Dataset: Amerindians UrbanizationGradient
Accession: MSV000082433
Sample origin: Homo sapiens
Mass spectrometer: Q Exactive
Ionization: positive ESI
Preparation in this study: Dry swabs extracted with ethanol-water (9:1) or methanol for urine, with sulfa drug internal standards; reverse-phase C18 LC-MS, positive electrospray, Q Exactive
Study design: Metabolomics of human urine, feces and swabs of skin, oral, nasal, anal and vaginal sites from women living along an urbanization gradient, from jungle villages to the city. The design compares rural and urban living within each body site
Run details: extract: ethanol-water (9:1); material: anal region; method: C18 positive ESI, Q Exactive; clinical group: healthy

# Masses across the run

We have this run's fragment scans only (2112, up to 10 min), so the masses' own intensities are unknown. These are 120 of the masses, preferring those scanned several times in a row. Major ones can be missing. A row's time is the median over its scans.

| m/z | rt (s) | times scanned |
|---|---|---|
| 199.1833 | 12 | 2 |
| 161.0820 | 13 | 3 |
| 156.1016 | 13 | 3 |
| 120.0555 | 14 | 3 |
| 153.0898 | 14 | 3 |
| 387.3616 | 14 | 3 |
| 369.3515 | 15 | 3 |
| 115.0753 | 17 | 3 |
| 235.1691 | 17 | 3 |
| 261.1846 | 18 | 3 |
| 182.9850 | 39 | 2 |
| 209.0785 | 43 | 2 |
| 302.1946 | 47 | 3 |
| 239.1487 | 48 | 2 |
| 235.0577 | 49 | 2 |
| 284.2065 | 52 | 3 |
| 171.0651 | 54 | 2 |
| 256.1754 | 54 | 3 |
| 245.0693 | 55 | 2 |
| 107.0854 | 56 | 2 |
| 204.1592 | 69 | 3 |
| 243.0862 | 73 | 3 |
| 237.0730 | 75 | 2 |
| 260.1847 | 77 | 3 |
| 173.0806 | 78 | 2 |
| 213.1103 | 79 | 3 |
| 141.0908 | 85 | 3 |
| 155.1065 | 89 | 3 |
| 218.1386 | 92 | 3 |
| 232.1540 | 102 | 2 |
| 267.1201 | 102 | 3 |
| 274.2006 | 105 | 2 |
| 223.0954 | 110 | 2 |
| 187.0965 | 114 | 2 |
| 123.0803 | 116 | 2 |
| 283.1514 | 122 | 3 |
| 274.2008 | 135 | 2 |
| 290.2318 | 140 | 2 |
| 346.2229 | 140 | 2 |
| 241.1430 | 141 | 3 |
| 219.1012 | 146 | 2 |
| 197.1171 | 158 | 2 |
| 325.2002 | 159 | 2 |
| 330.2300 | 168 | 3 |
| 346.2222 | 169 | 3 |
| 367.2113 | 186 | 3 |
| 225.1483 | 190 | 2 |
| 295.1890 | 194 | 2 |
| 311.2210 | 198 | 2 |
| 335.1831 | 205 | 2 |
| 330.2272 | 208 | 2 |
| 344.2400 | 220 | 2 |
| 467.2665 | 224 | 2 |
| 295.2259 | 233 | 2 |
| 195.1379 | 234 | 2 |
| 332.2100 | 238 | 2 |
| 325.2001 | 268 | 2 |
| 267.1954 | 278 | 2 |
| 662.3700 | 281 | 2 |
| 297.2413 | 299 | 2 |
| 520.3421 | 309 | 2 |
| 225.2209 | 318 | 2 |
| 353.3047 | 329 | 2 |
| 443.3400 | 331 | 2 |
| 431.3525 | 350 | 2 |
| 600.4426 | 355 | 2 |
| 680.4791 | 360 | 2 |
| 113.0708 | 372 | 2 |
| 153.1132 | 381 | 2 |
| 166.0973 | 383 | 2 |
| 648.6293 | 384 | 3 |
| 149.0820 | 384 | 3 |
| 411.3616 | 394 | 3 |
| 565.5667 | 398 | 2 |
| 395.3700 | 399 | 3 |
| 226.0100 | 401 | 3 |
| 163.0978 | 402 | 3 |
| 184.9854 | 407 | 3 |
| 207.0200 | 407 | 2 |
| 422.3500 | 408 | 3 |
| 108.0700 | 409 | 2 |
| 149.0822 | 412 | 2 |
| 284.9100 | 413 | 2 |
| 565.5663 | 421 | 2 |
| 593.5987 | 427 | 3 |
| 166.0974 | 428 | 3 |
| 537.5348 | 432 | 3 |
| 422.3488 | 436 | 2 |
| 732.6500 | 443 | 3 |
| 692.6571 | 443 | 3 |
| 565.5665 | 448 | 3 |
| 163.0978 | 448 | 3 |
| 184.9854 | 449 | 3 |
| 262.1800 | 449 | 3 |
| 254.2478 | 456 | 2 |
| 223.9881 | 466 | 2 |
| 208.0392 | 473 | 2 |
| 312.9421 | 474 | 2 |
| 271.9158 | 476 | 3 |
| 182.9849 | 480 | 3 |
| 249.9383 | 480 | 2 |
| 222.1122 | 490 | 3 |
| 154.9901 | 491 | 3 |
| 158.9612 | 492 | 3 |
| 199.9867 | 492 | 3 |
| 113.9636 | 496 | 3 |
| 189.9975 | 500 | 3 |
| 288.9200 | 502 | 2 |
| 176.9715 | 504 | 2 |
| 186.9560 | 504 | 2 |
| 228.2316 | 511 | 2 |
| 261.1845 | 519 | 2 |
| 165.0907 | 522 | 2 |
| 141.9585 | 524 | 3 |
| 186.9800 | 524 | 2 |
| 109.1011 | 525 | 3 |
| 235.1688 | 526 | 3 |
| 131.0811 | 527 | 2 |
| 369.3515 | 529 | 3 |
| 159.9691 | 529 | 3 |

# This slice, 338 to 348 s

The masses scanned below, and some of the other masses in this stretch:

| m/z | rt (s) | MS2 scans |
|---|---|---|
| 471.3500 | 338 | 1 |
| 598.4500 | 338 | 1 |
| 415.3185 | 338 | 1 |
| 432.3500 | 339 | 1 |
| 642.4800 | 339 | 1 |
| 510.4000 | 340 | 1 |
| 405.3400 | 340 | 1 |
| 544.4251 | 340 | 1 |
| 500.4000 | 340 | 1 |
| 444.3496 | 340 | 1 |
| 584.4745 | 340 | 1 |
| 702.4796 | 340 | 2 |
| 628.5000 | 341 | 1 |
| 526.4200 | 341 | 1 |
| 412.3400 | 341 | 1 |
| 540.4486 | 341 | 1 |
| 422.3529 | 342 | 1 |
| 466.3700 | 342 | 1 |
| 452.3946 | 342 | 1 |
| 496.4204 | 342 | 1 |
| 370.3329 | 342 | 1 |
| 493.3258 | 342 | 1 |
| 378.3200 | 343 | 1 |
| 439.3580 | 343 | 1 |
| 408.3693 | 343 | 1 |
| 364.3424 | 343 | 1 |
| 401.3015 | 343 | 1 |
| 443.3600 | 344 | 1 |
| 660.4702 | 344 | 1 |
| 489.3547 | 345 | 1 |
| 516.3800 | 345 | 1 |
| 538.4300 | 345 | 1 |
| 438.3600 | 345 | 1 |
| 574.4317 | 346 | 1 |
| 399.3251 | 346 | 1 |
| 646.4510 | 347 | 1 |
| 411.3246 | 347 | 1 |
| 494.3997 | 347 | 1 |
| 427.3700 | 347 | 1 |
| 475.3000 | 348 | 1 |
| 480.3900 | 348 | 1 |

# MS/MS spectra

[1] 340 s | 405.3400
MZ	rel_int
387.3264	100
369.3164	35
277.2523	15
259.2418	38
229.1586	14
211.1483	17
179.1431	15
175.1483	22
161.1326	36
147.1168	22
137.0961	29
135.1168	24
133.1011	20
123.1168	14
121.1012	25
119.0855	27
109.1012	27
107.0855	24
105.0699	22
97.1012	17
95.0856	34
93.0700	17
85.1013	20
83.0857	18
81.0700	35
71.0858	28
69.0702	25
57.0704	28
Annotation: Low-mass fragments fit 161.1326 C12H17+, 147.1168 C11H15+, 135.1168 C10H15+, 123.1168 C9H15+, 119.0855 C9H11+, 109.1012 C8H13+, 107.0855 C8H11+, 105.0699 C8H9+, 97.1012 C7H13+, 95.0856 C7H11+, 93.0700 C7H9+, 85.1013 C6H13+, 83.0857 C6H11+, 81.0700 C6H9+, 71.0858 C5H11+, 69.0702 C5H9+, 57.0704 C4H9+.

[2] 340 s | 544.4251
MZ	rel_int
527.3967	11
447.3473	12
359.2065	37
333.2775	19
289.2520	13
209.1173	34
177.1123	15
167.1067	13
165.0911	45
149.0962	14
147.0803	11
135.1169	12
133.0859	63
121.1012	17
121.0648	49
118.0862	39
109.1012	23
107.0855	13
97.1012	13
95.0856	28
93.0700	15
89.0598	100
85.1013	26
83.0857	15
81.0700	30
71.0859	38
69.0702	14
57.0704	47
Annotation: Losses from the precursor: NH3 to 527.3967. Low-mass fragments fit 135.1169 C10H15+, 118.0862 C5H12NO2+, 109.1012 C8H13+, 107.0855 C8H11+, 97.1012 C7H13+, 95.0856 C7H11+, 93.0700 C7H9+, 89.0598 C4H9O2+, 85.1013 C6H13+, 83.0857 C6H11+, 81.0700 C6H9+, 71.0859 C5H11+, 69.0702 C5H9+, 57.0704 C4H9+.

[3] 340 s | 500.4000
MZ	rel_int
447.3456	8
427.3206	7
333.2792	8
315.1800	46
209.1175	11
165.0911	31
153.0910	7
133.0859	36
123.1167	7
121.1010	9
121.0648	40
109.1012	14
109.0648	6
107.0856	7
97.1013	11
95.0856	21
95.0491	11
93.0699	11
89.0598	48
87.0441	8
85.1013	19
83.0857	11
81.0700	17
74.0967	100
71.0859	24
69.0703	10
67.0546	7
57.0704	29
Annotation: Low-mass fragments fit 123.1167 C9H15+, 109.1012 C8H13+, 107.0856 C8H11+, 97.1013 C7H13+, 95.0856 C7H11+, 93.0699 C7H9+, 89.0598 C4H9O2+, 87.0441 C4H7O2+, 85.1013 C6H13+, 83.0857 C6H11+, 81.0700 C6H9+, 74.0967 C4H12N+, 71.0859 C5H11+, 69.0703 C5H9+, 67.0546 C5H7+, 57.0704 C4H9+.

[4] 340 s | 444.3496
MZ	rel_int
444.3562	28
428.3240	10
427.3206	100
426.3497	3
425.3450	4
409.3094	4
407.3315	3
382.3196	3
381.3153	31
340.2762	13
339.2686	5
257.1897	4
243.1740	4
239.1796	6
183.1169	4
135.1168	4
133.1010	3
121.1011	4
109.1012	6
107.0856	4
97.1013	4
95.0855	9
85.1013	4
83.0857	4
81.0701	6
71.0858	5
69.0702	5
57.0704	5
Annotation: Ranked ion formulas (unconfirmed): C28H46NO3+ 0.59. If C28H46NO3+: assigned product ions: 427.3206 C28H43O3+, 409.3094 C28H41O2+, 381.3153 C27H41O+, 339.2686 C24H35O+, 239.1796 C18H23+, 109.1012 C8H13+, 95.0855 C7H11+, 83.0857 C6H11+, 81.0701 C6H9+, 71.0858 C5H11+, 69.0702 C5H9+, 57.0704 C4H9+.

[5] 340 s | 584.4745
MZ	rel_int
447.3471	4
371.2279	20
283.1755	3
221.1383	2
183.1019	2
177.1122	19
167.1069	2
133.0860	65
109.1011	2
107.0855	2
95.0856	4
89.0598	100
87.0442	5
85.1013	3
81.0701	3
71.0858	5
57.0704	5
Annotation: Tentatively CCCCCCCCCCCCCCOCCOCCOCCOCCOCCOCCOCCOCCO or a related isomer (C30H62O9, [M+NH4]+). (p = 0.62). Likely class: Organooxygen compounds.
Assigned peaks: 57.0704 C4H9+ | 71.0858 C5H11+ | 87.0442 C4H7O2+ | 89.0598 C4H9O2+ | 177.1122 C8H17O4+ | 371.2279 C16H35O9+

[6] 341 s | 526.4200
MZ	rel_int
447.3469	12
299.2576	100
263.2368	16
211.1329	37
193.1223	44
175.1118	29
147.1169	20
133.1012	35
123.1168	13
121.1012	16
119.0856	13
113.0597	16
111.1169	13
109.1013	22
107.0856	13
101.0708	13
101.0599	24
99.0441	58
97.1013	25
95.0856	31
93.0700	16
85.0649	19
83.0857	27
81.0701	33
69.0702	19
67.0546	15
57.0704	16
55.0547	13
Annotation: Low-mass fragments fit 147.1169 C11H15+, 123.1168 C9H15+, 119.0856 C9H11+, 111.1169 C8H15+, 109.1013 C8H13+, 107.0856 C8H11+, 101.0708 C4H9N2O+, 97.1013 C7H13+, 95.0856 C7H11+, 93.0700 C7H9+, 83.0857 C6H11+, 81.0701 C6H9+, 69.0702 C5H9+, 67.0546 C5H7+, 57.0704 C4H9+, 55.0547 C4H7+. Ranked ion formulas (unconfirmed): C29H56N3O5+ 0.17.

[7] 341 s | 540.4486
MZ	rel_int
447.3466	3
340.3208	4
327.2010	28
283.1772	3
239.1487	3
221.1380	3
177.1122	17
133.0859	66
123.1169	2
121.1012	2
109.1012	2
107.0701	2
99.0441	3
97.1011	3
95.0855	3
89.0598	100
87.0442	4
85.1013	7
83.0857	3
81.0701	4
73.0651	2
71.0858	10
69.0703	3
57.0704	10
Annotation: Tentatively CCCCCCCCCCCCCCOCCOCCOCCOCCOCCOCCOCCO or a related isomer (C28H58O8, [M+NH4]+). (p = 0.58). Likely class: Organooxygen compounds.
Assigned peaks: 57.0704 C4H9+ | 71.0858 C5H11+ | 81.0701 C6H9+ | 85.1013 C6H13+ | 327.2010 C14H31O8+

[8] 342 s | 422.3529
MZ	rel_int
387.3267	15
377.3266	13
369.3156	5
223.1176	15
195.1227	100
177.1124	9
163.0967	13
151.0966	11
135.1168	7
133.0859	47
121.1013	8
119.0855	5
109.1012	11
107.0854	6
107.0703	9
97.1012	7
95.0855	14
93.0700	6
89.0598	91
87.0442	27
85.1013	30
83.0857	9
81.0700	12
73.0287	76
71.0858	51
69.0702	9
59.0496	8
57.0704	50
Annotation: Low-mass fragments fit 135.1168 C10H15+, 119.0855 C9H11+, 109.1012 C8H13+, 107.0854 C8H11+, 107.0703 C4H11O3+, 97.1012 C7H13+, 95.0855 C7H11+, 93.0700 C7H9+, 89.0598 C4H9O2+, 87.0442 C4H7O2+, 85.1013 C6H13+, 83.0857 C6H11+, 81.0700 C6H9+, 73.0287 C3H5O2+, 71.0858 C5H11+, 69.0702 C5H9+, 59.0496 C3H7O+, 57.0704 C4H9+.

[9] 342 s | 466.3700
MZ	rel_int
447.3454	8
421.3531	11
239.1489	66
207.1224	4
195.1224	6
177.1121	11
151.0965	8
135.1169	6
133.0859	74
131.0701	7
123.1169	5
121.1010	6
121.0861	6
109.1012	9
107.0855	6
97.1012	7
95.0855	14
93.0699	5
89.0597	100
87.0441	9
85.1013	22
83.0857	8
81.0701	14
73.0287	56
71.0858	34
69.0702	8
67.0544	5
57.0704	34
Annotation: Best ion formula, uncertain: C24H52NO7+. This scan alone may not settle the call. (p = 0.73).
Assigned peaks: 57.0704 C4H9+ | 67.0544 C5H7+ | 69.0702 C5H9+ | 71.0858 C5H11+ | 73.0287 C3H5O2+ | 81.0701 C6H9+ | 83.0857 C6H11+ | 85.1013 C6H13+ | 87.0441 C4H7O2+ | 93.0699 C7H9+ | 95.0855 C7H11+ | 97.1012 C7H13+ | 107.0855 C8H11+ | 109.1012 C8H13+ | 123.1169 C9H15+ | 131.0701 C6H11O3+ | 135.1169 C10H15+ | 151.0965 C6H15O4+ | 195.1224 C8H19O5+ | 207.1224 C9H19O5+ | 239.1489 C10H23O6+ | 421.3531 C23H49O6+ (loss of CH3NO)
Chance of each structure for C24H48O7 [M+NH4]+: 4% CCCCCCCCCCCCCC(=O)OCCOCCOCCOCCOCCO | 4% CCCCCCCCCCCCCOCCOCCOCCOCCOCCOC=O (in silico) | 3% CCCCCCCCCCCCOCCOCCOCCOCCOCCOC(C)=O | 89% not listed

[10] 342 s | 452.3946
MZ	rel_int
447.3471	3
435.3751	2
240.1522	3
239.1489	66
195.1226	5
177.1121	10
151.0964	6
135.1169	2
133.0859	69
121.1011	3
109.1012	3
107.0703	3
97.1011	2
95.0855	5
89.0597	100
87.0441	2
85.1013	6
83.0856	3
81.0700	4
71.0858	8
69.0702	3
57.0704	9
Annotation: Likely CCCCCCCCCCCCCCOCCOCCOCCOCCOCCO or a close isomer (C24H50O6, [M+NH4]+). (p = 0.74). Likely class: Organooxygen compounds.
Assigned peaks: 57.0704 C4H9+ | 71.0858 C5H11+ | 81.0700 C6H9+ | 85.1013 C6H13+ | 95.0855 C7H11+ | 151.0964 C6H15O4+ | 195.1226 C8H19O5+ | 239.1489 C10H23O6+

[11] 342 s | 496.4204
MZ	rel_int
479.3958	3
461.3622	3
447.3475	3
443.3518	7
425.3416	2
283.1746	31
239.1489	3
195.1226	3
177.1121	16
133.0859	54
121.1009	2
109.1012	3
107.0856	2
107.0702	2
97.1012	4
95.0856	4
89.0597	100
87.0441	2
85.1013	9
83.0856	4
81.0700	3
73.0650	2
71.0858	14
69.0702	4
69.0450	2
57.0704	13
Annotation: Ion C26H58NO7+, likely [M+NH4]+ of C26H54O7; structure open. (p = 0.87).
Assigned peaks: 57.0704 C4H9+ | 71.0858 C5H11+ | 85.1013 C6H13+ | 283.1746 C12H27O7+

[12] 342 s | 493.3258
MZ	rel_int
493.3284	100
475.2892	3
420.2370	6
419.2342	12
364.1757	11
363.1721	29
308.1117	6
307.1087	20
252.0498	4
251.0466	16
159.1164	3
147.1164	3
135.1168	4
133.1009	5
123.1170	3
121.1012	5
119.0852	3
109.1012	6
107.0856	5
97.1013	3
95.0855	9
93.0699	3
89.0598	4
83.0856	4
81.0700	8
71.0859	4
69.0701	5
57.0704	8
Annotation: Best ion formula, uncertain: C30H46NaO4+.

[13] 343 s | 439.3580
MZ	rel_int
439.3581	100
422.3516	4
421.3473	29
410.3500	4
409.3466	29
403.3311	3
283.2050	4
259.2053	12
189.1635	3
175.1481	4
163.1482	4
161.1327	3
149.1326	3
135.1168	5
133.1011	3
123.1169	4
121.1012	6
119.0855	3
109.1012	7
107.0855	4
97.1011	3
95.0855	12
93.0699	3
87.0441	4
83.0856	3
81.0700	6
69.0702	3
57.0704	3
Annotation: Best ion formula, uncertain: C30H47O2+. This scan alone may not settle the call. (p = 0.80).
Assigned peaks: 57.0704 C4H9+ | 69.0702 C5H9+ | 81.0700 C6H9+ | 83.0856 C6H11+ | 87.0441 C4H7O2+ | 93.0699 C7H9+ | 95.0855 C7H11+ | 97.1011 C7H13+ | 107.0855 C8H11+ | 109.1012 C8H13+ | 119.0855 C9H11+ | 123.1169 C9H15+ | 135.1168 C10H15+ | 149.1326 C11H17+ | 161.1327 C12H17+ | 163.1482 C12H19+ | 175.1481 C13H19+ | 189.1635 C14H21+ | 259.2053 C18H27O+ (loss of C12H20O) | 283.2050 C20H27O+ (loss of C10H20O) | 409.3466 C29H45O+ (loss of CH2O) | 421.3473 C30H45O+ (loss of H2O) | 439.3581 C30H47O2+ precursor

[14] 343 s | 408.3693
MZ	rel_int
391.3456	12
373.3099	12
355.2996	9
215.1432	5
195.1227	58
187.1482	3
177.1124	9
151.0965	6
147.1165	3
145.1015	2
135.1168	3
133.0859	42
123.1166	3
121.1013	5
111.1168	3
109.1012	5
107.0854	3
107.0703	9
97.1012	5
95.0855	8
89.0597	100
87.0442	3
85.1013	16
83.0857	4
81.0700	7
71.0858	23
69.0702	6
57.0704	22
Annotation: Tentatively 2-[2-[2-(2-tetradecoxyethoxy)ethoxy]ethoxy]ethanol, CCCCCCCCCCCCCCOCCOCCOCCOCCO or a related isomer (C22H46O5, [M+NH4]+). (p = 0.67). Likely class: Organooxygen compounds.
Assigned peaks: 57.0704 C4H9+ | 69.0702 C5H9+ | 71.0858 C5H11+ | 81.0700 C6H9+ | 83.0857 C6H11+ | 85.1013 C6H13+ | 95.0855 C7H11+ | 97.1012 C7H13+ | 107.0703 C4H11O3+ | 109.1012 C8H13+ | 151.0965 C6H15O4+ | 195.1227 C8H19O5+

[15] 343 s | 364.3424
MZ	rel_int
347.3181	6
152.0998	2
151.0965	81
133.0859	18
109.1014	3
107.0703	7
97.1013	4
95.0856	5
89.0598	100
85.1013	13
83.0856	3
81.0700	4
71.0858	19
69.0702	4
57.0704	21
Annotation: Tentatively 2-[2-(2-tetradecoxyethoxy)ethoxy]ethanol, CCCCCCCCCCCCCCOCCOCCOCCO or a related isomer (C20H42O4, [M+NH4]+). (p = 0.59). Likely class: Organooxygen compounds.
Assigned peaks: 57.0704 C4H9+ | 71.0858 C5H11+ | 81.0700 C6H9+ | 85.1013 C6H13+ | 95.0856 C7H11+ | 107.0703 C4H11O3+ | 151.0965 C6H15O4+

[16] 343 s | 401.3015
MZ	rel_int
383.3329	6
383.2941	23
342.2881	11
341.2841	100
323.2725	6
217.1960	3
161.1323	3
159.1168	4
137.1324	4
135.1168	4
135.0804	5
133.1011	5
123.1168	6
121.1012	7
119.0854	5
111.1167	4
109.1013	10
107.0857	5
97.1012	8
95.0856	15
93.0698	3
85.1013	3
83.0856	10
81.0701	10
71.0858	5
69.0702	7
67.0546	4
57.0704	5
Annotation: Low-mass fragments fit 123.1168 C9H15+, 109.1013 C8H13+, 97.1012 C7H13+, 95.0856 C7H11+, 83.0856 C6H11+, 81.0701 C6H9+, 69.0702 C5H9+, 57.0704 C4H9+. Ranked ion formulas (unconfirmed): C24H42NaO3+ 0.14.

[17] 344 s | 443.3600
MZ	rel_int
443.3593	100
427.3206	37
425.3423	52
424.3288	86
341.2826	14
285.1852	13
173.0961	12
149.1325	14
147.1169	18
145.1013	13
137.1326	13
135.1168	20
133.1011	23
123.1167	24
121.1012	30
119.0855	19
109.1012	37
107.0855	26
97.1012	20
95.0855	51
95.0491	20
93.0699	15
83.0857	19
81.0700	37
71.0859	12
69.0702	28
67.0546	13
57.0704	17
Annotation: Low-mass fragments fit 149.1325 C11H17+, 147.1169 C11H15+, 145.1013 C11H13+, 137.1326 C10H17+, 135.1168 C10H15+, 123.1167 C9H15+, 119.0855 C9H11+, 109.1012 C8H13+, 107.0855 C8H11+, 97.1012 C7H13+, 95.0855 C7H11+, 93.0699 C7H9+, 83.0857 C6H11+, 81.0700 C6H9+, 71.0859 C5H11+, 69.0702 C5H9+, 67.0546 C5H7+, 57.0704 C4H9+.

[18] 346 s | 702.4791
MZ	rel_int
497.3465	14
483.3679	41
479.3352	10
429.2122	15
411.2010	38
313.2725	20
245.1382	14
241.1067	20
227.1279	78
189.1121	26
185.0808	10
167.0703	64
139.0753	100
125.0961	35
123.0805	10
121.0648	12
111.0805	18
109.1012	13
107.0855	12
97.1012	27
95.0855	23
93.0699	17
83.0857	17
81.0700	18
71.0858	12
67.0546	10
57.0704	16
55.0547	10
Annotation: Best ion formula, uncertain: C37H68NO11+.
Assigned peaks: 55.0547 C4H7+ | 57.0704 C4H9+ | 67.0546 C5H7+ | 71.0858 C5H11+ | 81.0700 C6H9+ | 83.0857 C6H11+ | 93.0699 C7H9+ | 95.0855 C7H11+ | 97.1012 C7H13+ | 107.0855 C8H11+ | 109.1012 C8H13+ | 111.0805 C7H11O+ | 121.0648 C8H9O+ | 139.0753 C8H11O2+ | 167.0703 C9H11O3+ | 185.0808 C9H13O4+ | 189.1121 C9H17O4+ | 227.1279 C12H19O4+ | 241.1067 C12H17O5+ | 245.1382 C12H21O5+ | 313.2725 C19H37O3+ | 429.2122 C21H33O9+ | 479.3352 C28H47O6+ | 483.3679 C28H51O6+ | 497.3465 C28H49O7+

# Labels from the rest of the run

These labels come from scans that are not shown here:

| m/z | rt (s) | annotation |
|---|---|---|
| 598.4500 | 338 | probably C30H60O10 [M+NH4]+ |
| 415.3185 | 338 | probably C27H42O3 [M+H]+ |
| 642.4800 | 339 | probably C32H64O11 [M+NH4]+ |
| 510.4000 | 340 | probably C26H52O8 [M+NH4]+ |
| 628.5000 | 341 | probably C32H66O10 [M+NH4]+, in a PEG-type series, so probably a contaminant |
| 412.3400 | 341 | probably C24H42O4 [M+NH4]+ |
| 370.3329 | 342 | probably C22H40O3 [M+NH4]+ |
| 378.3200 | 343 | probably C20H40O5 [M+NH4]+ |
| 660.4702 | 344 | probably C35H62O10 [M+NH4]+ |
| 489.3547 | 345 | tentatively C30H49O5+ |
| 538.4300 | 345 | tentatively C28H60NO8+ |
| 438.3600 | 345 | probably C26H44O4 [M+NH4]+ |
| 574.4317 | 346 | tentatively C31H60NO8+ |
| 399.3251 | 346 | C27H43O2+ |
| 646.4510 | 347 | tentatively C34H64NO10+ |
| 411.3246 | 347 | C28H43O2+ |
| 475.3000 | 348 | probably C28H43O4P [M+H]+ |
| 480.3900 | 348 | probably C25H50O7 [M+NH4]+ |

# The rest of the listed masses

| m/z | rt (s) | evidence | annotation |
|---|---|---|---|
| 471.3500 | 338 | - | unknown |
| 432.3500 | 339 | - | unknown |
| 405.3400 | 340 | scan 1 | unknown |
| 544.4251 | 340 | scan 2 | unknown |
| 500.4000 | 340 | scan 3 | unknown |
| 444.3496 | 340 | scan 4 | unknown |
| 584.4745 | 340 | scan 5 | tentatively CCCCCCCCCCCCCCOCCOCCOCCOCCOCCOCCOCCOCCO or an isomer, C30H62O9 [M+NH4]+, usually a lab contaminant |
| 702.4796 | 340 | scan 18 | tentatively C37H68NO11+ |
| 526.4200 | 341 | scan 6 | unknown |
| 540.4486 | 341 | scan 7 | tentatively CCCCCCCCCCCCCCOCCOCCOCCOCCOCCOCCOCCO or an isomer, C28H58O8 [M+NH4]+, usually a lab contaminant |
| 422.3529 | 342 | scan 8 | unknown |
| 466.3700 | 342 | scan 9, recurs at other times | tentatively C24H52NO7+ (perhaps background, or a peak's tail) |
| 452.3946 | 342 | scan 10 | likely CCCCCCCCCCCCCCOCCOCCOCCOCCOCCO or an isomer, C24H50O6 [M+NH4]+, usually a lab contaminant |
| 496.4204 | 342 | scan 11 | probably C26H54O7 [M+NH4]+, in a PEG-type series, so probably a contaminant |
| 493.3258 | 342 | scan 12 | tentatively C30H46NaO4+ |
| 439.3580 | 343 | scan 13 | tentatively C30H47O2+ |
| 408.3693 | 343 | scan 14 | tentatively 2-[2-[2-(2-tetradecoxyethoxy)ethoxy]ethoxy]ethanol or an isomer, C22H46O5 [M+NH4]+, usually a lab contaminant |
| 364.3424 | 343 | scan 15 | tentatively 2-[2-(2-tetradecoxyethoxy)ethoxy]ethanol or an isomer, C20H42O4 [M+NH4]+, usually a lab contaminant |
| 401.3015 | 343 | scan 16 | unknown |
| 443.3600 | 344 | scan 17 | unknown |
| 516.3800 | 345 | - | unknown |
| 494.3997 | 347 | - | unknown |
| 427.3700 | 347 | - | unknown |